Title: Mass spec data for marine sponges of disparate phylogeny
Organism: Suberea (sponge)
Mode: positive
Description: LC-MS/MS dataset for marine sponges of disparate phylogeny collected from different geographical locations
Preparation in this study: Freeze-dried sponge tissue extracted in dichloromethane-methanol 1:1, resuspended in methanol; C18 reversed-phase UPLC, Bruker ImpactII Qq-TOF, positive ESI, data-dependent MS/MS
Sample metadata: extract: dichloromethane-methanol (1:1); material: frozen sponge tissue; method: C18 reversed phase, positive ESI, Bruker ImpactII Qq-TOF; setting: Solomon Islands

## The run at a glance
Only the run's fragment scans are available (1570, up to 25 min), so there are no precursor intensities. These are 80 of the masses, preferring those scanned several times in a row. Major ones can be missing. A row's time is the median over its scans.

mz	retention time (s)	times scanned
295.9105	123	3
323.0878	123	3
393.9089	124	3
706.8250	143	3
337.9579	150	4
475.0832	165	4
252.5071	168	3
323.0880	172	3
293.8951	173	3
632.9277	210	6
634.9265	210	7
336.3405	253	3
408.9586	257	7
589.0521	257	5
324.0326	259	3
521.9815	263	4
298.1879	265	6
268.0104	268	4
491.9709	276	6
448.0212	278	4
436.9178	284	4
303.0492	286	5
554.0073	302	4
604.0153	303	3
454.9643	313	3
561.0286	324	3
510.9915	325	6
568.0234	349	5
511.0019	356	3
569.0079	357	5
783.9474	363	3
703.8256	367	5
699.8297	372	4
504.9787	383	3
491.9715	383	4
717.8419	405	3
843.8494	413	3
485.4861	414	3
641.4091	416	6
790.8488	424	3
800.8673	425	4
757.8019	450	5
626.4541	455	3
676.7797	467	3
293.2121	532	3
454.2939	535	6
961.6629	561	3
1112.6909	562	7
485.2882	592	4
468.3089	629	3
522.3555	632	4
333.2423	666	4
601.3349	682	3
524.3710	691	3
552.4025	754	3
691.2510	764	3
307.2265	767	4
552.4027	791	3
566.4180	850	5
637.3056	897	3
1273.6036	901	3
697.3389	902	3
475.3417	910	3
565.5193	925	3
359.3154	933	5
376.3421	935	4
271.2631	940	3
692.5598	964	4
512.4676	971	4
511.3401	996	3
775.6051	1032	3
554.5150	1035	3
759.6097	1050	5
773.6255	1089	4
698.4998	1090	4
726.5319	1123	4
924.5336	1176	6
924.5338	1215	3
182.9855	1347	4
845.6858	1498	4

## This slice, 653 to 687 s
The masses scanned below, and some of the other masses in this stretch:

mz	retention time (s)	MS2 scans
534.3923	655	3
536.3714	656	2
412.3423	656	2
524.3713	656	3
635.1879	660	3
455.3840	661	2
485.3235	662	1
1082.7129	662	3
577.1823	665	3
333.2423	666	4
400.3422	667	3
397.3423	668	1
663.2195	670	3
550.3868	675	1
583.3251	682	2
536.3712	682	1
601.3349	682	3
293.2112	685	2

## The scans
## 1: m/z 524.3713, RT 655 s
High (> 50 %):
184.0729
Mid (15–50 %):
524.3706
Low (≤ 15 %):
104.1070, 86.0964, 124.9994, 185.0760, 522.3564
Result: LPC 18:0, C26H54NO7P, [M+H]+; lysophosphatidylcholine by its class-specific fragments.
Assigned peaks:
- 86.0964 C5H12N+
- 104.1070 C5H14NO+
- 124.9994 C2H6O4P+
- 184.0729 C5H15NO4P+
- 524.3706 precursor

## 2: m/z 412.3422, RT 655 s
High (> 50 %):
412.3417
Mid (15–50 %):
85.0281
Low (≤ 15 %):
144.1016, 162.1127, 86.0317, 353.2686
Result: acylcarnitine; CAR 17:1; C24H45NO4; [M+H]+.
Assigned peaks:
- 85.0281 C4H5O2+
- 144.1016 C7H14NO2+
- 162.1127 C7H16NO3+
- 353.2686 C21H37O4+ loss of C3H9N
- 412.3417 precursor

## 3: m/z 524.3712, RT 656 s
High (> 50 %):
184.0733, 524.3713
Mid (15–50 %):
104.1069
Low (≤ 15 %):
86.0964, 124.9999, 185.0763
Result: LPC 18:0, C26H54NO7P, [M+H]+; lysophosphatidylcholine by its class-specific fragments.
Assigned peaks:
- 86.0964 C5H12N+
- 104.1069 C5H14NO+
- 124.9999 C2H6O4P+
- 184.0733 C5H15NO4P+
- 524.3713 precursor

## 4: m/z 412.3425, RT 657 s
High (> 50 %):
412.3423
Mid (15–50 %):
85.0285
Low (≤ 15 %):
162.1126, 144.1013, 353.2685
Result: The ion is C24H46NO4+. (p = 0.98). Likely class: Fatty Acyls.
Assigned peaks:
- 85.0285 C4H5O2+
- 144.1013 C7H14NO2+
- 162.1126 C7H16NO3+
- 353.2685 C21H37O4+ loss of C3H9N
- 412.3423 precursor

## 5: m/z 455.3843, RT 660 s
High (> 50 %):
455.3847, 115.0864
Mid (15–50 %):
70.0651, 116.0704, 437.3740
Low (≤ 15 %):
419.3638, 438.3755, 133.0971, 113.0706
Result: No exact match. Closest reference: 3-hydroxyhexadecanoyl ornithine, CCCCCCCCCCCCCC(O)CC(=O)NC(CCCN)C(=O)O ([M+H]+ 387.3217), shifted by +68.0626 (+C5H8). Likely C26H50N2O4, observed as [M+H]+. The link is tentative.
Assigned peaks:
- 70.0651 C4H8N+
- 113.0706 C5H9N2O+
- 115.0864 C5H11N2O+
- 116.0704 C5H10NO2+
- 133.0971 C5H13N2O2+
- 419.3638 C26H47N2O2+ loss of 2 H2O
- 437.3740 C26H49N2O3+ loss of H2O
- 455.3847 precursor

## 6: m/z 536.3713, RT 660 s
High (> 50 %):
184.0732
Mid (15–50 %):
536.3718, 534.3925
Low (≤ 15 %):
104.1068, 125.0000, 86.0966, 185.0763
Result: lysophosphatidylcholine; LPC 19:1; C27H54NO7P; [M+H]+.
Assigned peaks:
- 86.0966 C5H12N+
- 104.1068 C5H14NO+
- 125.0000 C2H6O4P+
- 184.0732 C5H15NO4P+
- 536.3718 precursor

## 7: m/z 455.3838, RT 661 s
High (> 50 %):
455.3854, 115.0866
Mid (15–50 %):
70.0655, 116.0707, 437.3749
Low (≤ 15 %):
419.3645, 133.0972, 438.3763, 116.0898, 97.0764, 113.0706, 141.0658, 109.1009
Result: Ion C26H51N2O4+, likely [M+H]+ of C26H50N2O4; structure open. (p = 0.91).
Assigned peaks:
- 70.0655 C4H8N+
- 97.0764 C5H9N2+
- 115.0866 C5H11N2O+
- 116.0707 C5H10NO2+
- 133.0972 C5H13N2O2+
- 419.3645 C26H47N2O2+ loss of 2 H2O
- 437.3749 C26H49N2O3+ loss of H2O
- 455.3854 precursor

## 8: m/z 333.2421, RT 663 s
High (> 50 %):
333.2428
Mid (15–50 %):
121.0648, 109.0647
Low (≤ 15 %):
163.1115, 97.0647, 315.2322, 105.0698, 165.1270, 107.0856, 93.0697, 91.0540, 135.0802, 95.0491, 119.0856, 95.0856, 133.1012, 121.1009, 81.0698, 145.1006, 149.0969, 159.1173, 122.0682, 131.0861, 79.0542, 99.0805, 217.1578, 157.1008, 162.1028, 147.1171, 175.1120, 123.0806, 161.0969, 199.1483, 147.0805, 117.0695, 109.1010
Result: Ion C21H33O3+, likely [M+H]+ of C21H32O3; structure open. (p = 0.73).
Assigned peaks:
- 79.0542 C6H7+
- 81.0698 C6H9+
- 91.0540 C7H7+
- 93.0697 C7H9+
- 95.0491 C6H7O+
- 95.0856 C7H11+
- 97.0647 C6H9O+
- 99.0805 C6H11O+
- 105.0698 C8H9+
- 107.0856 C8H11+
- 109.0647 C7H9O+
- 109.1010 C8H13+
- 117.0695 C9H9+
- 119.0856 C9H11+
- 121.0648 C8H9O+
- 121.1009 C9H13+
- 123.0806 C8H11O+
- 131.0861 C10H11+
- 133.1012 C10H13+
- 135.0802 C9H11O+
- 145.1006 C11H13+
- 147.0805 C10H11O+
- 147.1171 C11H15+
- 149.0969 C10H13O+
- 157.1008 C12H13+
- 159.1173 C12H15+
- 161.0969 C11H13O+
- 163.1115 C11H15O+
- 165.1270 C11H17O+
- 175.1120 C12H15O+
- 199.1483 C15H19+
- 217.1578 C15H21O+
- 315.2322 C21H31O2+ loss of H2O
- 333.2428 precursor

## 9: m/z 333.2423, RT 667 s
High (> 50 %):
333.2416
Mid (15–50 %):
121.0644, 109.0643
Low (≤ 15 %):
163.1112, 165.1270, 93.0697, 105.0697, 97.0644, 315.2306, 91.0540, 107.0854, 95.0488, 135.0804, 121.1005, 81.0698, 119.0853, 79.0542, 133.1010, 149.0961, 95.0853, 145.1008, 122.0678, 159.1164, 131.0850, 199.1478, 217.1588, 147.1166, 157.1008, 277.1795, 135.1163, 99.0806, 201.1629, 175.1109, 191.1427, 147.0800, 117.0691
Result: Ion C21H33O3+, likely [M+H]+ of C21H32O3; structure open. (p = 0.73).
Assigned peaks:
- 79.0542 C6H7+
- 81.0698 C6H9+
- 91.0540 C7H7+
- 93.0697 C7H9+
- 95.0488 C6H7O+
- 95.0853 C7H11+
- 97.0644 C6H9O+
- 99.0806 C6H11O+
- 105.0697 C8H9+
- 107.0854 C8H11+
- 109.0643 C7H9O+
- 117.0691 C9H9+
- 119.0853 C9H11+
- 121.0644 C8H9O+
- 121.1005 C9H13+
- 131.0850 C10H11+
- 133.1010 C10H13+
- 135.0804 C9H11O+
- 135.1163 C10H15+
- 145.1008 C11H13+
- 147.0800 C10H11O+
- 147.1166 C11H15+
- 149.0961 C10H13O+
- 157.1008 C12H13+
- 159.1164 C12H15+
- 163.1112 C11H15O+
- 165.1270 C11H17O+
- 175.1109 C12H15O+
- 191.1427 C13H19O+
- 199.1478 C15H19+
- 201.1629 C15H21+
- 217.1588 C15H21O+
- 277.1795 C17H25O3+ loss of C4H8
- 315.2306 C21H31O2+ loss of H2O
- 333.2416 precursor

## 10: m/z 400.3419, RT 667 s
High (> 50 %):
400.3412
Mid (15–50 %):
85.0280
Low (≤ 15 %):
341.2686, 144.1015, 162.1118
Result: The ion is C23H46NO4+. (p = 1.00).
Assigned peaks:
- 85.0280 C4H5O2+
- 144.1015 C7H14NO2+
- 162.1118 C7H16NO3+
- 341.2686 C20H37O4+ loss of C3H9N
- 400.3412 precursor

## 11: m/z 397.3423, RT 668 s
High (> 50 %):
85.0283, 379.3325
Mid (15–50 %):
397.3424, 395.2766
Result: Ion formula probably C23H45N2O3+. (p = 0.84).
Assigned peaks:
- 85.0283 C4H5O2+
- 379.3325 C23H43N2O2+ loss of H2O
- 397.3424 precursor

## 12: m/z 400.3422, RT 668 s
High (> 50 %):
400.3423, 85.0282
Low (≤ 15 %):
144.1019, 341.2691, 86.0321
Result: The ion is C23H46NO4+. (p = 1.00).
Assigned peaks:
- 85.0282 C4H5O2+
- 144.1019 C7H14NO2+
- 341.2691 C20H37O4+ loss of C3H9N
- 400.3423 precursor

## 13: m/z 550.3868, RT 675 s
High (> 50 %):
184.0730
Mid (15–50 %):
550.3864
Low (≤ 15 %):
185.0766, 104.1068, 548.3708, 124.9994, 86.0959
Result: Lipid: LPC 20:1 (C28H56NO7P, [M+H]+).
Assigned peaks:
- 86.0959 C5H12N+
- 104.1068 C5H14NO+
- 124.9994 C2H6O4P+
- 184.0730 C5H15NO4P+
- 550.3864 precursor

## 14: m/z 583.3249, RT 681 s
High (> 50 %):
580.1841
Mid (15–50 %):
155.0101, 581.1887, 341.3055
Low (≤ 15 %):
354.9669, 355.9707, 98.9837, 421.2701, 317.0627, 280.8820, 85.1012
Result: The ion is C27H52O11P+. This ion alone may not settle the call. Much of the strong signal is not assigned to this ion.

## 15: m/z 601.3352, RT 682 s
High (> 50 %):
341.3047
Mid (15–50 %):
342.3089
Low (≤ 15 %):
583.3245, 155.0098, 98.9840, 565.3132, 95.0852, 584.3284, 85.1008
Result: Likely the lipid LPI 18:0 (C27H53O12P, [M+H]+). (p = 0.84).
Assigned peaks:
- 98.9840 H4O4P+
- 155.0098 C3H8O5P+
- 341.3047 C21H41O3+
- 565.3132 C27H50O10P+ loss of 2 H2O
- 583.3245 C27H52O11P+ loss of H2O

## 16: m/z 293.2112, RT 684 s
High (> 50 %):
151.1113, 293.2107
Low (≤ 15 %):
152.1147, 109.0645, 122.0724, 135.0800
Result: Ion C18H29O3+, likely [M+H]+ of C18H28O3; structure open. (p = 0.74).
Assigned peaks:
- 109.0645 C7H9O+
- 135.0800 C9H11O+
- 151.1113 C10H15O+
- 293.2107 precursor
Structure candidates for C18H28O3 [M+H]+, most likely first:
- Mueggelone, CCC=CCC1OC1C=CC1CCCCCCCC(=O)O1 0.23
- other 0.77

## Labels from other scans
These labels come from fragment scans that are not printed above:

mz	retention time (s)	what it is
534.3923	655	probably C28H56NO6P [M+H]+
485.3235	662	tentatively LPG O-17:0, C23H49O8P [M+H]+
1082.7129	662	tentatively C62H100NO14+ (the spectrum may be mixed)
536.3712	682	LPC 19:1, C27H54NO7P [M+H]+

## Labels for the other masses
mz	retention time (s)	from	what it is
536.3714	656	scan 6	LPC 19:1, C27H54NO7P [M+H]+
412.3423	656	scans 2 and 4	CAR 17:1, C24H45NO4 [M+H]+
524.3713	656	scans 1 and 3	LPC 18:0, C26H54NO7P [M+H]+
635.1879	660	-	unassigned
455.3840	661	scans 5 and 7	probably C26H50N2O4 [M+H]+
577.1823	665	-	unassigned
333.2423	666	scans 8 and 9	probably C21H32O3 [M+H]+
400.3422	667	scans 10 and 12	C23H46NO4+
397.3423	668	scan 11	tentatively C23H45N2O3+
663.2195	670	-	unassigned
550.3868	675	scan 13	LPC 20:1, C28H56NO7P [M+H]+
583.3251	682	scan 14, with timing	probably [M+H-H2O]+ of the molecule that gives 601.3349 (likely LPI 18:0)
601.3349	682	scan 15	likely LPI 18:0, C27H53O12P [M+H]+
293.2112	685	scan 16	probably C18H28O3 [M+H]+

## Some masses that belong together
- At 682 s, 2 masses probably come from one molecule, likely LPI 18:0 (C27H53O12P): 601.3349 [M+H]+ and 583.3251 [M+H-H2O]+.